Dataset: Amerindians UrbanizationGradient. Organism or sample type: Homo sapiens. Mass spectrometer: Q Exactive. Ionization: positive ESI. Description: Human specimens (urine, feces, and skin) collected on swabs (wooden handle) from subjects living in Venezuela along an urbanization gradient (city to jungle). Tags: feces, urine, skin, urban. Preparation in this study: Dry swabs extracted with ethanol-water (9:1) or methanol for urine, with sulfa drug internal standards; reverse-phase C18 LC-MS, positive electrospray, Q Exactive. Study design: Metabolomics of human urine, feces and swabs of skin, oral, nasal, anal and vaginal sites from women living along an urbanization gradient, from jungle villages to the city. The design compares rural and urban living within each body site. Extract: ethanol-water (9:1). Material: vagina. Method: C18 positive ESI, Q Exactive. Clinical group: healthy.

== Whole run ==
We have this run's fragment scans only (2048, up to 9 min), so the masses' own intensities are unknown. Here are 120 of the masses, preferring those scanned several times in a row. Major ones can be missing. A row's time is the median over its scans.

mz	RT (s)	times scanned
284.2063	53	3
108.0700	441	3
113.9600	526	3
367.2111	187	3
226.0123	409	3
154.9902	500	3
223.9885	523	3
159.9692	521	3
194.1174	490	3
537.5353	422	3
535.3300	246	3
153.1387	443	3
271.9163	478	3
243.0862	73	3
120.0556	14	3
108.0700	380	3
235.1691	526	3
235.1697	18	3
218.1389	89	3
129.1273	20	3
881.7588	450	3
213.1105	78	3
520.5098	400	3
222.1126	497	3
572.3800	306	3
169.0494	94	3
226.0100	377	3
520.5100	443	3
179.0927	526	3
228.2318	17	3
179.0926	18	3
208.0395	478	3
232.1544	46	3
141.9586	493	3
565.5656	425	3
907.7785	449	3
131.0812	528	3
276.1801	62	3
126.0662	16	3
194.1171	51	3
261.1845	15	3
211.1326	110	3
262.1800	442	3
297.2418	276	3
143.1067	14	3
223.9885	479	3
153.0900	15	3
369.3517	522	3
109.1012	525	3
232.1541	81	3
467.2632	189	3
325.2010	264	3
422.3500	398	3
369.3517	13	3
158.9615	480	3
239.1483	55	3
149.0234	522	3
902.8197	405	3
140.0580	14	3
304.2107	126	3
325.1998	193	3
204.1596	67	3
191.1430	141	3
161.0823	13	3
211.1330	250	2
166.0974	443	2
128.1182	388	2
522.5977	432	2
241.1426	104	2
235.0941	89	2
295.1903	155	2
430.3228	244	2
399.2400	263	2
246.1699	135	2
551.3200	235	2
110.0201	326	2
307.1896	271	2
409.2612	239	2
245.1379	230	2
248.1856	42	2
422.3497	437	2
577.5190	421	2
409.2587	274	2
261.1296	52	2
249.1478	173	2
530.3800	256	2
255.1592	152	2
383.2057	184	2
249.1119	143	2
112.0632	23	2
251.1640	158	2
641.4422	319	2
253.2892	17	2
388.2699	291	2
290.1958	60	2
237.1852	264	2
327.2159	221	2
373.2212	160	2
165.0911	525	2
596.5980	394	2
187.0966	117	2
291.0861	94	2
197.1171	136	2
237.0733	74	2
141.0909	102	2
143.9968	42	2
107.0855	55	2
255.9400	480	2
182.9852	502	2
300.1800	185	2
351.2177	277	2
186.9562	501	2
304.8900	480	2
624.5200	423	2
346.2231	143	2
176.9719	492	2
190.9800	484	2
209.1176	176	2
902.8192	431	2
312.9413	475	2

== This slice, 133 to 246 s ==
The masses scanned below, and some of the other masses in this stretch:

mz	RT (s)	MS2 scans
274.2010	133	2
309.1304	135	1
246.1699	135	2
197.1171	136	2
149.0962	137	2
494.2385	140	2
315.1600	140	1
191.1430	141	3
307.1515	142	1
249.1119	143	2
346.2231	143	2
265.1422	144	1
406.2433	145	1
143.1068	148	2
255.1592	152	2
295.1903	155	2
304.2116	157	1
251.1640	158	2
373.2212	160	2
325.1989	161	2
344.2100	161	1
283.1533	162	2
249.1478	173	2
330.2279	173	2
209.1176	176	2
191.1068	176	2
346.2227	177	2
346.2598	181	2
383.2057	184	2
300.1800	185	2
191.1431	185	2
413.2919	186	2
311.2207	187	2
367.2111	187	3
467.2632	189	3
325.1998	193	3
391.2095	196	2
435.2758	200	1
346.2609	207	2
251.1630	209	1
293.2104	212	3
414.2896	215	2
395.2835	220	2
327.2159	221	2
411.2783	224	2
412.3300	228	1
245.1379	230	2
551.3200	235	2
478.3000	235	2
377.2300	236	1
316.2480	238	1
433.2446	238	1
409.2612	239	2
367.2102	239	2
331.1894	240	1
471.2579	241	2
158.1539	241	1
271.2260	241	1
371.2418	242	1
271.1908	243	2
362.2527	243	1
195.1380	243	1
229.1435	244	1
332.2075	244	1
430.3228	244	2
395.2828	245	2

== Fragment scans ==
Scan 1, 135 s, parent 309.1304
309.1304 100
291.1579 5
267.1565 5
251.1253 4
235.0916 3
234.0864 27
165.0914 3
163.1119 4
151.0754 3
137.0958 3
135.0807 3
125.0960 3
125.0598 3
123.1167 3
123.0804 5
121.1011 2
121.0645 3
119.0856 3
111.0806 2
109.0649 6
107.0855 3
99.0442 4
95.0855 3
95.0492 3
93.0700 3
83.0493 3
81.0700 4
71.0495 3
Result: Likely formula C14H22O6 ([M+Na]+, ion C14H22NaO6+). Class: Benzene and substituted derivatives.
Possible structures for C14H22O6 [M+Na]+ (probability): COc1cc(CCCO)cc(OC)c1OC(CO)CO 0.52 | none of these 0.48
Fragment ions: 71.0495 C4H7O+ | 81.0700 C6H9+ | 83.0493 C5H7O+ | 93.0700 C7H9+ | 95.0492 C6H7O+ | 95.0855 C7H11+ | 99.0442 C5H7O2+ | 107.0855 C8H11+ | 109.0649 C7H9O+ | 111.0806 C7H11O+ | 119.0856 C9H11+ | 121.0645 C8H9O+ | 123.1167 C9H15+ | 125.0598 C7H9O2+ | 137.0958 C9H13O+ | 151.0754 C9H11O2+ | 163.1119 C11H15O+ | 165.0914 C10H13O2+ | 234.0864 C11H15NaO4+• | 251.1253 C12H20NaO4+ | 309.1304 C14H22NaO6+ (precursor)

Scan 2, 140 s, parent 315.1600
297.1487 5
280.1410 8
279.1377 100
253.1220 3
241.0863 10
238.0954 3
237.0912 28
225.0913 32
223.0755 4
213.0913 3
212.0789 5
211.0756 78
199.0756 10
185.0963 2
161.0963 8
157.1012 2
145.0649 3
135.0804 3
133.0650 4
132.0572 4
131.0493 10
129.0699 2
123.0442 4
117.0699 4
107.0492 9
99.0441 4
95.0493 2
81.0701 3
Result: Composition C19H23O4+; not identified further.
Fragment ions: 107.0492 C7H7O+ | 117.0699 C9H9+ | 123.0442 C7H7O2+ | 131.0493 C9H7O+ | 133.0650 C9H9O+ | 161.0963 C11H13O+ | 199.0756 C13H11O2+ | 211.0756 C14H11O2+ | 225.0913 C15H13O2+ | 237.0912 C16H13O2+ | 241.0863 C15H13O3+ | 279.1377 C19H19O2+ | 297.1487 C19H21O3+

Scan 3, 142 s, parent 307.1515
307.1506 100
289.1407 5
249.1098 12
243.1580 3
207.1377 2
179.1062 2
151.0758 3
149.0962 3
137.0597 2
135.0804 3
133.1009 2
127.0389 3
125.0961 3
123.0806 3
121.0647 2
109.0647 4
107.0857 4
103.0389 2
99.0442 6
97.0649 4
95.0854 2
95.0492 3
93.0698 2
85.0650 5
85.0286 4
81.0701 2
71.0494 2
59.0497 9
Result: Likely formula C15H24O5 ([M+Na]+, ion C15H24NaO5+).
Fragment ions: 59.0497 C3H7O+ | 71.0494 C4H7O+ | 81.0701 C6H9+ | 85.0286 C4H5O2+ | 85.0650 C5H9O+ | 93.0698 C7H9+ | 95.0492 C6H7O+ | 95.0854 C7H11+ | 97.0649 C6H9O+ | 99.0442 C5H7O2+ | 103.0389 C4H7O3+ | 107.0857 C8H11+ | 109.0647 C7H9O+ | 121.0647 C8H9O+ | 127.0389 C6H7O3+ | 137.0597 C8H9O2+ | 149.0962 C10H13O+ | 151.0758 C9H11O2+ | 179.1062 C11H15O2+ | 207.1377 C13H19O2+ | 249.1098 C12H18NaO4+ | 289.1407 C15H22NaO4+ | 307.1506 C15H24NaO5+ (precursor)

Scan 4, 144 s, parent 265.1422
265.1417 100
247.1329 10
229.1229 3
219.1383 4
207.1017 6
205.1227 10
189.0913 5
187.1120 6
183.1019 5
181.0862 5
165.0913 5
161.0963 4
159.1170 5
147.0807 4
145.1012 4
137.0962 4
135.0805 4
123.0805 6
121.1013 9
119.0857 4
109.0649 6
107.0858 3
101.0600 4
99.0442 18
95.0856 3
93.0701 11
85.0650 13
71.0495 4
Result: Composition C13H22NaO4+; not identified further. Another ion of the same compound would help confirm this.
Fragment ions: 71.0495 C4H7O+ | 85.0650 C5H9O+ | 93.0701 C7H9+ | 95.0856 C7H11+ | 99.0442 C5H7O2+ | 101.0600 C5H9O2+ | 107.0858 C8H11+ | 109.0649 C7H9O+ | 119.0857 C9H11+ | 137.0962 C9H13O+ | 145.1012 C11H13+ | 147.0807 C10H11O+ | 159.1170 C12H15+ | 161.0963 C11H13O+ | 165.0913 C10H13O2+ | 181.0862 C10H13O3+ | 183.1019 C10H15O3+ | 187.1120 C13H15O+ | 205.1227 C13H17O2+ | 265.1417 C13H22NaO4+ (precursor)

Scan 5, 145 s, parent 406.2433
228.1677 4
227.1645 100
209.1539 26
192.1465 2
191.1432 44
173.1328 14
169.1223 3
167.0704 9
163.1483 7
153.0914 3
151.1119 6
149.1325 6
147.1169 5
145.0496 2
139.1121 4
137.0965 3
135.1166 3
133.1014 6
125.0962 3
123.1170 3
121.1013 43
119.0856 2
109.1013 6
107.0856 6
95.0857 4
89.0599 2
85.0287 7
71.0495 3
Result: Likely formula C19H32O8 ([M+NH4]+, ion C19H36NO8+).
Fragment ions: 85.0287 C4H5O2+ | 107.0856 C8H11+ | 109.1013 C8H13+ | 139.1121 C9H15O+ | 147.1169 C11H15+ | 149.1325 C11H17+ | 151.1119 C10H15O+ | 163.1483 C12H19+ | 167.0704 C9H11O3+ | 173.1328 C13H17+ | 191.1432 C13H19O+ | 209.1539 C13H21O2+ | 227.1645 C13H23O3+

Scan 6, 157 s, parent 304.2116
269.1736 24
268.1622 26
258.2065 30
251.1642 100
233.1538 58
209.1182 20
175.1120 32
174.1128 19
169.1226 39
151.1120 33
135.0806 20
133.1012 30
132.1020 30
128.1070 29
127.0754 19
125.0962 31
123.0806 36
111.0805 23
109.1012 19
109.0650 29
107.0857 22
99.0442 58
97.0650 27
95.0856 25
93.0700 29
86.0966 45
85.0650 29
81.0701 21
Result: Likely formula C15H29NO5 ([M+H]+, ion C15H30NO5+).
Fragment ions: 81.0701 C6H9+ | 85.0650 C5H9O+ | 86.0966 C5H12N+ | 93.0700 C7H9+ | 95.0856 C7H11+ | 97.0650 C6H9O+ | 99.0442 C5H7O2+ | 107.0857 C8H11+ | 109.0650 C7H9O+ | 109.1012 C8H13+ | 111.0805 C7H11O+ | 127.0754 C7H11O2+ | 128.1070 C7H14NO+ | 132.1020 C6H14NO2+ | 151.1120 C10H15O+ | 169.1226 C10H17O2+ | 174.1128 C8H16NO3+ | 175.1120 C12H15O+ | 209.1182 C12H17O3+ | 233.1538 C15H21O2+ | 251.1642 C15H23O3+ | 258.2065 C14H28NO3+ | 269.1736 C15H25O4+

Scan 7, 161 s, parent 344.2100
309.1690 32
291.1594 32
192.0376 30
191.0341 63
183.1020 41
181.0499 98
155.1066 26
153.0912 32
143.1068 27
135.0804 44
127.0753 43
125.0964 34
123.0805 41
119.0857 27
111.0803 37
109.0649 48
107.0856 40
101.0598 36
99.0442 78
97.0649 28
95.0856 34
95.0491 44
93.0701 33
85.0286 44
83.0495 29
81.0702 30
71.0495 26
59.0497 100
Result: By mass alone: 119.0857 C9H11+, 107.0856 C8H11+, 95.0856 C7H11+, 93.0701 C7H9+, 85.0286 C4H5O2+, 83.0495 C5H7O+, 81.0702 C6H9+, 71.0495 C4H7O+, 59.0497 C3H7O+. Formula: undetermined. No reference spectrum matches.

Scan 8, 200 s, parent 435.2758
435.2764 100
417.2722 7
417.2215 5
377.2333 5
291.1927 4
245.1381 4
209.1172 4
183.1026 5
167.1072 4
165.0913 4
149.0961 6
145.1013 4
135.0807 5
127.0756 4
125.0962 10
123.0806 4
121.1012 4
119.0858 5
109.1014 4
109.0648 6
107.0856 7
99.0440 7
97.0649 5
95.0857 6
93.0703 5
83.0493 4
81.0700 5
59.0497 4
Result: Composition C25H39O6+; not identified further.
Fragment ions: 59.0497 C3H7O+ | 81.0700 C6H9+ | 83.0493 C5H7O+ | 93.0703 C7H9+ | 95.0857 C7H11+ | 97.0649 C6H9O+ | 99.0440 C5H7O2+ | 107.0856 C8H11+ | 109.0648 C7H9O+ | 109.1014 C8H13+ | 119.0858 C9H11+ | 127.0756 C7H11O2+ | 145.1013 C11H13+ | 149.0961 C10H13O+ | 165.0913 C10H13O2+ | 167.1072 C10H15O2+ | 183.1026 C10H15O3+ | 209.1172 C12H17O3+ | 245.1381 C12H21O5+ | 377.2333 C22H33O5+ | 435.2764 C25H39O6+ (precursor)

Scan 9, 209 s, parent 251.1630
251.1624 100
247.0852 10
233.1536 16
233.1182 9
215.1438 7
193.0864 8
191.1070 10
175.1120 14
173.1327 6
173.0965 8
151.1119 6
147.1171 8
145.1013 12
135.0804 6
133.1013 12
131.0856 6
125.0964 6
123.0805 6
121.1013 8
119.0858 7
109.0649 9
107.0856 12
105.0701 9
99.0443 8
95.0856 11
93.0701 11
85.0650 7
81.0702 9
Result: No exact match. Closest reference: Dihydroartemisinin, CC1CCC2C(C)C(O)OC3OC4(C)CCC1C32OO4 ([M+H-2H2O]+ 249.1485), shifted by +2.0157 (+H2). Ion formula C15H23O3+. The link is tentative.
Fragment ions: 81.0702 C6H9+ | 85.0650 C5H9O+ | 93.0701 C7H9+ | 95.0856 C7H11+ | 105.0701 C8H9+ | 107.0856 C8H11+ | 109.0649 C7H9O+ | 119.0858 C9H11+ | 131.0856 C10H11+ | 145.1013 C11H13+ | 147.1171 C11H15+ | 151.1119 C10H15O+ | 173.0965 C12H13O+ | 173.1327 C13H17+ | 175.1120 C12H15O+ | 191.1070 C12H15O2+ | 215.1438 C15H19O+ | 233.1536 C15H21O2+ | 251.1624 C15H23O3+ (precursor)

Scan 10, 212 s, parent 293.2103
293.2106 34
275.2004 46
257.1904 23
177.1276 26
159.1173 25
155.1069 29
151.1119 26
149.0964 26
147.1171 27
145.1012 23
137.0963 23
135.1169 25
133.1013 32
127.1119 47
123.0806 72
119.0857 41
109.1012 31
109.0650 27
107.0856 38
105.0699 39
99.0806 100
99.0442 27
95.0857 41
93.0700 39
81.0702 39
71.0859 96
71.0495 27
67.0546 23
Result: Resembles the [M+H-2H2O]+ spectrum of 8-hydroxy-8-(3-octyloxiran-2-yl)octanoic acid (CCCCCCCCC1OC1C(O)CCCCCCC(=O)O, m/z 279.2319); the precursor differs by +O -H2. Ion formula C18H29O3+. The formula is firmer than the structure.
Fragment ions: 67.0546 C5H7+ | 71.0495 C4H7O+ | 71.0859 C5H11+ | 81.0702 C6H9+ | 93.0700 C7H9+ | 95.0857 C7H11+ | 99.0442 C5H7O2+ | 99.0806 C6H11O+ | 105.0699 C8H9+ | 107.0856 C8H11+ | 109.0650 C7H9O+ | 109.1012 C8H13+ | 119.0857 C9H11+ | 135.1169 C10H15+ | 137.0963 C9H13O+ | 145.1012 C11H13+ | 147.1171 C11H15+ | 149.0964 C10H13O+ | 151.1119 C10H15O+ | 155.1069 C9H15O2+ | 159.1173 C12H15+ | 177.1276 C12H17O+ | 257.1904 C18H25O+ | 275.2004 C18H27O2+ | 293.2106 C18H29O3+ (precursor)

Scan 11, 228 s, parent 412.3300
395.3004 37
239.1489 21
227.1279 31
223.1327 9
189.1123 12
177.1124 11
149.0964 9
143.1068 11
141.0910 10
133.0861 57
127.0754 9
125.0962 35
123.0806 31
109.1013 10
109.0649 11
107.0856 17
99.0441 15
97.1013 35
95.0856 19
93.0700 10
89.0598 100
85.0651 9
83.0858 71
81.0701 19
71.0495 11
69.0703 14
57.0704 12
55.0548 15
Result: By mass alone: 149.0964 C10H13O+, 109.1013 C8H13+, 107.0856 C8H11+, 97.1013 C7H13+, 95.0856 C7H11+, 93.0700 C7H9+, 89.0598 C4H9O2+, 85.0651 C5H9O+, 83.0858 C6H11+, 81.0701 C6H9+, 71.0495 C4H7O+, 69.0703 C5H9+, 57.0704 C4H9+, 55.0548 C4H7+. Formula: undetermined. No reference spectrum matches.

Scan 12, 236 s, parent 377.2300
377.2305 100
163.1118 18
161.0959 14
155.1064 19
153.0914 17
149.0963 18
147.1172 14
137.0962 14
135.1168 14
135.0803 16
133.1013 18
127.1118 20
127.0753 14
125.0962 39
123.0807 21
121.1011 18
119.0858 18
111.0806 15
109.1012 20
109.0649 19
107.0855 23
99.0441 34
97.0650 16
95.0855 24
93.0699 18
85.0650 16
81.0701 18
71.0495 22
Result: Composition C22H33O5+; not identified further.
Fragment ions: 71.0495 C4H7O+ | 81.0701 C6H9+ | 85.0650 C5H9O+ | 93.0699 C7H9+ | 95.0855 C7H11+ | 97.0650 C6H9O+ | 99.0441 C5H7O2+ | 107.0855 C8H11+ | 109.0649 C7H9O+ | 109.1012 C8H13+ | 111.0806 C7H11O+ | 119.0858 C9H11+ | 127.0753 C7H11O2+ | 127.1118 C8H15O+ | 135.1168 C10H15+ | 137.0962 C9H13O+ | 147.1172 C11H15+ | 149.0963 C10H13O+ | 153.0914 C9H13O2+ | 155.1064 C9H15O2+ | 161.0959 C11H13O+ | 163.1118 C11H15O+ | 377.2305 C22H33O5+ (precursor)

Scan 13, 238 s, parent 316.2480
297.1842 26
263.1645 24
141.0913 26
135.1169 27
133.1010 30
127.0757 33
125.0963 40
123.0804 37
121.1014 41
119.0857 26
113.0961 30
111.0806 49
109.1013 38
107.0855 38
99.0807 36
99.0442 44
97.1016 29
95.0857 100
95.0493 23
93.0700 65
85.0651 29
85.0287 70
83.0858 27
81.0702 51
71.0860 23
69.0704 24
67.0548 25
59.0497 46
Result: Likely formula C17H30O4 ([M+NH4]+, ion C17H34NO4+).
Fragment ions: 59.0497 C3H7O+ | 67.0548 C5H7+ | 69.0704 C5H9+ | 71.0860 C5H11+ | 81.0702 C6H9+ | 83.0858 C6H11+ | 85.0287 C4H5O2+ | 85.0651 C5H9O+ | 93.0700 C7H9+ | 95.0493 C6H7O+ | 95.0857 C7H11+ | 97.1016 C7H13+ | 99.0442 C5H7O2+ | 99.0807 C6H11O+ | 107.0855 C8H11+ | 109.1013 C8H13+ | 111.0806 C7H11O+ | 113.0961 C7H13O+ | 119.0857 C9H11+ | 127.0757 C7H11O2+ | 135.1169 C10H15+ | 141.0913 C8H13O2+

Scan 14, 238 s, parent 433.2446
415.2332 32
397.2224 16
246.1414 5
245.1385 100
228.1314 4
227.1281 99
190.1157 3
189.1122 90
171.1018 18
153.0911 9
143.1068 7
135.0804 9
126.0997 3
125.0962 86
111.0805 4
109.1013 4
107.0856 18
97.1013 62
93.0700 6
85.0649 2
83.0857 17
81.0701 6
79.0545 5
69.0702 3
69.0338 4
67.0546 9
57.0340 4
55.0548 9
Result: Ion formula probably C21H37O9+.
Fragment ions: 55.0548 C4H7+ | 57.0340 C3H5O+ | 67.0546 C5H7+ | 69.0338 C4H5O+ | 79.0545 C6H7+ | 81.0701 C6H9+ | 83.0857 C6H11+ | 93.0700 C7H9+ | 97.1013 C7H13+ | 107.0856 C8H11+ | 109.1013 C8H13+ | 143.1068 C8H15O2+ | 153.0911 C9H13O2+ | 171.1018 C9H15O3+ | 189.1122 C9H17O4+ | 227.1281 C12H19O4+ | 245.1385 C12H21O5+ | 397.2224 C21H33O7+ | 415.2332 C21H35O8+

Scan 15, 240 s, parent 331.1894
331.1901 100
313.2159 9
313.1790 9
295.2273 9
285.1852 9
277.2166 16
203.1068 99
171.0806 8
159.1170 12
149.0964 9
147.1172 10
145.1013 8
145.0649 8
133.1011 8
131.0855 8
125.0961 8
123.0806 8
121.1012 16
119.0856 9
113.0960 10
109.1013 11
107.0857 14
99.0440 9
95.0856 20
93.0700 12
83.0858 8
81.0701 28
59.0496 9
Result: Composition C20H27O4+; not identified further.
Fragment ions: 59.0496 C3H7O+ | 81.0701 C6H9+ | 83.0858 C6H11+ | 93.0700 C7H9+ | 95.0856 C7H11+ | 99.0440 C5H7O2+ | 107.0857 C8H11+ | 109.1013 C8H13+ | 113.0960 C7H13O+ | 119.0856 C9H11+ | 131.0855 C10H11+ | 145.0649 C10H9O+ | 145.1013 C11H13+ | 147.1172 C11H15+ | 149.0964 C10H13O+ | 159.1170 C12H15+ | 171.0806 C12H11O+ | 203.1068 C13H15O2+ | 285.1852 C19H25O2+ | 313.1790 C20H25O3+ | 331.1901 C20H27O4+ (precursor)

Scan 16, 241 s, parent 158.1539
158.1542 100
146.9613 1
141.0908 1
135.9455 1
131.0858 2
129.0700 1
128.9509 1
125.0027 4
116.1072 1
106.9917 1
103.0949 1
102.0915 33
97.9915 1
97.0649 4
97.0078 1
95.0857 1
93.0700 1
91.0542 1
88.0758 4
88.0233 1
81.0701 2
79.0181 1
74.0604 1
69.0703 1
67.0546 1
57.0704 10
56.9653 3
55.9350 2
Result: Likely formula C9H19NO ([M+H]+, ion C9H20NO+).
Fragment ions: 57.0704 C4H9+ | 81.0701 C6H9+ | 88.0758 C4H10NO+ | 102.0915 C5H12NO+ | 116.1072 C6H14NO+ | 158.1542 C9H20NO+ (precursor)

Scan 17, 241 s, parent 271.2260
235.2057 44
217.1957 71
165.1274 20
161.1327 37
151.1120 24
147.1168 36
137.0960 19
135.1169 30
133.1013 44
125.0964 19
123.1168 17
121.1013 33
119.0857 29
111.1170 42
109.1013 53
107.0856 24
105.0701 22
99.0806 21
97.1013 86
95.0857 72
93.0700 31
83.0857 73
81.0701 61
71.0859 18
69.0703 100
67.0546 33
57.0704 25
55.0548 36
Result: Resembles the [M+H]+ spectrum of 16-hydroxypalmitic acid (O=C(O)CCCCCCCCCCCCCCCO, m/z 273.2424); the precursor differs by -H2. Likely C16H30O3, observed as [M+H]+. Reads as two fewer hydrogens (one more ring or double bond). The formula is firmer than the structure.
Fragment ions: 55.0548 C4H7+ | 57.0704 C4H9+ | 67.0546 C5H7+ | 69.0703 C5H9+ | 71.0859 C5H11+ | 81.0701 C6H9+ | 83.0857 C6H11+ | 93.0700 C7H9+ | 95.0857 C7H11+ | 97.1013 C7H13+ | 99.0806 C6H11O+ | 105.0701 C8H9+ | 107.0856 C8H11+ | 109.1013 C8H13+ | 111.1170 C8H15+ | 119.0857 C9H11+ | 123.1168 C9H15+ | 135.1169 C10H15+ | 137.0960 C9H13O+ | 147.1168 C11H15+ | 217.1957 C16H25+ | 235.2057 C16H27O+

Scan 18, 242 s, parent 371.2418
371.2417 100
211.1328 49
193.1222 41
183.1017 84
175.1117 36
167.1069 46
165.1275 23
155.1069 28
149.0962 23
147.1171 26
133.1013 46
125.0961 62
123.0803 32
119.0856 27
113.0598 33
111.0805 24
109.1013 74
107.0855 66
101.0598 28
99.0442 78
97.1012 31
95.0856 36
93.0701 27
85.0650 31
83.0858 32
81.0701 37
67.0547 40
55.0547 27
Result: Ion formula probably C20H35O6+.
Fragment ions: 55.0547 C4H7+ | 67.0547 C5H7+ | 81.0701 C6H9+ | 83.0858 C6H11+ | 85.0650 C5H9O+ | 93.0701 C7H9+ | 95.0856 C7H11+ | 97.1012 C7H13+ | 99.0442 C5H7O2+ | 101.0598 C5H9O2+ | 107.0855 C8H11+ | 109.1013 C8H13+ | 111.0805 C7H11O+ | 113.0598 C6H9O2+ | 119.0856 C9H11+ | 147.1171 C11H15+ | 149.0962 C10H13O+ | 155.1069 C9H15O2+ | 165.1275 C11H17O+ | 167.1069 C10H15O2+ | 175.1117 C12H15O+ | 183.1017 C10H15O3+ | 193.1222 C12H17O2+ | 211.1328 C12H19O3+ | 371.2417 C20H35O6+ (precursor)

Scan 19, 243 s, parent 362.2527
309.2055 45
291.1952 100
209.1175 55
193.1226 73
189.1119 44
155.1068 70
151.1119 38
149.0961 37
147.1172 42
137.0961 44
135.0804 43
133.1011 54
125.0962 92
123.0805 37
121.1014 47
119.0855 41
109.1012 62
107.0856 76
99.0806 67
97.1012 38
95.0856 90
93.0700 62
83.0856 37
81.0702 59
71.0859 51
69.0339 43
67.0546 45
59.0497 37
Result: Likely formula C18H32O6 ([M+NH4]+, ion C18H36NO6+).
Fragment ions: 59.0497 C3H7O+ | 67.0546 C5H7+ | 69.0339 C4H5O+ | 71.0859 C5H11+ | 81.0702 C6H9+ | 83.0856 C6H11+ | 93.0700 C7H9+ | 95.0856 C7H11+ | 97.1012 C7H13+ | 99.0806 C6H11O+ | 107.0856 C8H11+ | 109.1012 C8H13+ | 119.0855 C9H11+ | 137.0961 C9H13O+ | 147.1172 C11H15+ | 149.0961 C10H13O+ | 151.1119 C10H15O+ | 155.1068 C9H15O2+ | 189.1119 C9H17O4+ | 193.1226 C12H17O2+ | 291.1952 C18H27O3+ | 309.2055 C18H29O4+

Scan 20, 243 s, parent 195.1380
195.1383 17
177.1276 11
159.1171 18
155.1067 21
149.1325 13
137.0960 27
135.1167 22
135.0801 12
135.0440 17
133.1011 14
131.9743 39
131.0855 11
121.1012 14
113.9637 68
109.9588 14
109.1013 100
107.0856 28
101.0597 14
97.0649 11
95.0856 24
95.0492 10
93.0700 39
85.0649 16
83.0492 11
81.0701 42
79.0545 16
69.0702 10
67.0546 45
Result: Composition C12H19O2+; not identified further.
Fragment ions: 67.0546 C5H7+ | 69.0702 C5H9+ | 79.0545 C6H7+ | 81.0701 C6H9+ | 83.0492 C5H7O+ | 85.0649 C5H9O+ | 93.0700 C7H9+ | 95.0492 C6H7O+ | 95.0856 C7H11+ | 97.0649 C6H9O+ | 101.0597 C5H9O2+ | 107.0856 C8H11+ | 109.1013 C8H13+ | 131.0855 C10H11+ | 135.1167 C10H15+ | 137.0960 C9H13O+ | 149.1325 C11H17+ | 155.1067 C9H15O2+ | 159.1171 C12H15+ | 177.1276 C12H17O+ | 195.1383 C12H19O2+ (precursor)

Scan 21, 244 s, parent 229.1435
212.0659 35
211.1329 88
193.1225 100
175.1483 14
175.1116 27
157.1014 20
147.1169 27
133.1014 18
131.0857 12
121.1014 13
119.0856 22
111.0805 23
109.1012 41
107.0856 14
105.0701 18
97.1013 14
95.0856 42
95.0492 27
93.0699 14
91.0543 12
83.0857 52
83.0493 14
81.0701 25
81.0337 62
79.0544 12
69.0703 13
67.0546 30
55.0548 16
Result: Likely formula C12H20O4 ([M+H]+, ion C12H21O4+).
Possible structures for C12H20O4 [M+H]+ (probability): 9,12-Dioxo-dodecanoic acid, O=CCCC(=O)CCCCCCCC(=O)O 0.18 | 7-(3-hydroxy-6-oxabicyclo[3.1.0]hexan-2-yl)heptanoic acid, O=C(O)CCCCCCC1C(O)CC2OC21 0.04 | none of these 0.78
Fragment ions: 55.0548 C4H7+ | 67.0546 C5H7+ | 69.0703 C5H9+ | 79.0544 C6H7+ | 81.0337 C5H5O+ | 81.0701 C6H9+ | 83.0493 C5H7O+ | 83.0857 C6H11+ | 91.0543 C7H7+ | 93.0699 C7H9+ | 95.0492 C6H7O+ | 95.0856 C7H11+ | 97.1013 C7H13+ | 105.0701 C8H9+ | 107.0856 C8H11+ | 109.1012 C8H13+ | 111.0805 C7H11O+ | 119.0856 C9H11+ | 131.0857 C10H11+ | 147.1169 C11H15+ | 157.1014 C12H13+ | 175.1116 C12H15O+ | 193.1225 C12H17O2+ | 211.1329 C12H19O3+

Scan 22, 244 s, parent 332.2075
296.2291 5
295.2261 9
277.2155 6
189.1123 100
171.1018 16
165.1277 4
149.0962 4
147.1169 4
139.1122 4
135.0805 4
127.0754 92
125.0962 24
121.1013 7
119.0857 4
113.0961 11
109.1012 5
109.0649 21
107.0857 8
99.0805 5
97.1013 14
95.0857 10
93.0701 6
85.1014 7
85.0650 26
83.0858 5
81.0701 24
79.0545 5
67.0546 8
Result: Likely formula C16H26O6 ([M+NH4]+, ion C16H30NO6+).
Fragment ions: 67.0546 C5H7+ | 79.0545 C6H7+ | 81.0701 C6H9+ | 83.0858 C6H11+ | 85.0650 C5H9O+ | 85.1014 C6H13+ | 93.0701 C7H9+ | 95.0857 C7H11+ | 97.1013 C7H13+ | 99.0805 C6H11O+ | 107.0857 C8H11+ | 109.0649 C7H9O+ | 109.1012 C8H13+ | 113.0961 C7H13O+ | 127.0754 C7H11O2+ | 147.1169 C11H15+ | 171.1018 C9H15O3+ | 189.1123 C9H17O4+

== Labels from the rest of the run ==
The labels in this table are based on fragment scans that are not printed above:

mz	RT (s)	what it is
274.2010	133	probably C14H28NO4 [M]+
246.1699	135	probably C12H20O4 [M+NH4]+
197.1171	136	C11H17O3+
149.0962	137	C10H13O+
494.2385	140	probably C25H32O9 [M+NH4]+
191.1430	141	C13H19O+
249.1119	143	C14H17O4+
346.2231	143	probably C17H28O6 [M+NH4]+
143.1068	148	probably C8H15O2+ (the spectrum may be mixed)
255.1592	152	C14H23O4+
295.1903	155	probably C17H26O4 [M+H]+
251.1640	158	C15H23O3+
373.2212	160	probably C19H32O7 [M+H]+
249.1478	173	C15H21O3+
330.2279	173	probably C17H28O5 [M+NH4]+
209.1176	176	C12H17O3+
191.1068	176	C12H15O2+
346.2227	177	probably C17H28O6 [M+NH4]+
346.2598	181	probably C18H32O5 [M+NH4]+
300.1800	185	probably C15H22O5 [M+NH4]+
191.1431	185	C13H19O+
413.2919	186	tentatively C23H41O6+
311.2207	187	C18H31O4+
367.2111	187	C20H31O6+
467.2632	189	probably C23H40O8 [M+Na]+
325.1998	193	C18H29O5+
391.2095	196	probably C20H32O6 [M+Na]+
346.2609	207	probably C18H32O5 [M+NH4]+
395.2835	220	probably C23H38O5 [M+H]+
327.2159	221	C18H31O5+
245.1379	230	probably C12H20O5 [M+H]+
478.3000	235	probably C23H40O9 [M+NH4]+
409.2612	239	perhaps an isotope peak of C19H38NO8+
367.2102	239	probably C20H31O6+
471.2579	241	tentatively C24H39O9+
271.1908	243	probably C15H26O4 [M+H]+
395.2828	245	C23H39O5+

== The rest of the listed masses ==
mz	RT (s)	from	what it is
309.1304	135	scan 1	probably C14H22O6 [M+Na]+
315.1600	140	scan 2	C19H23O4+
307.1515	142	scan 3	probably C15H24O5 [M+Na]+
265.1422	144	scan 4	probably C13H22NaO4+
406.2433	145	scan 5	probably C19H32O8 [M+NH4]+
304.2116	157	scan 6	probably C15H29NO5 [M+H]+
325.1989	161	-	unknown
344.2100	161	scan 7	unknown
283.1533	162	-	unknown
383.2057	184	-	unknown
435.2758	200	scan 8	C25H39O6+
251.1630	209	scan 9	C15H23O3+
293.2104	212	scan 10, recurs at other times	C18H29O3+ (perhaps background, or a peak's tail)
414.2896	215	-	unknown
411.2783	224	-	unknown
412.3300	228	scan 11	unknown
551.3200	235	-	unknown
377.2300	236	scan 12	C22H33O5+
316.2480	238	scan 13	probably C17H30O4 [M+NH4]+
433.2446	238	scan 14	tentatively C21H37O9+
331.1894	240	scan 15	C20H27O4+
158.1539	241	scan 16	probably C9H19NO [M+H]+
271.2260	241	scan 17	probably C16H30O3 [M+H]+
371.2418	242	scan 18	tentatively C20H35O6+
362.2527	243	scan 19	probably C18H32O6 [M+NH4]+
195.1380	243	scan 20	C12H19O2+
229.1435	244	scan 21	probably C12H20O4 [M+H]+
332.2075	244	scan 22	probably C16H26O6 [M+NH4]+
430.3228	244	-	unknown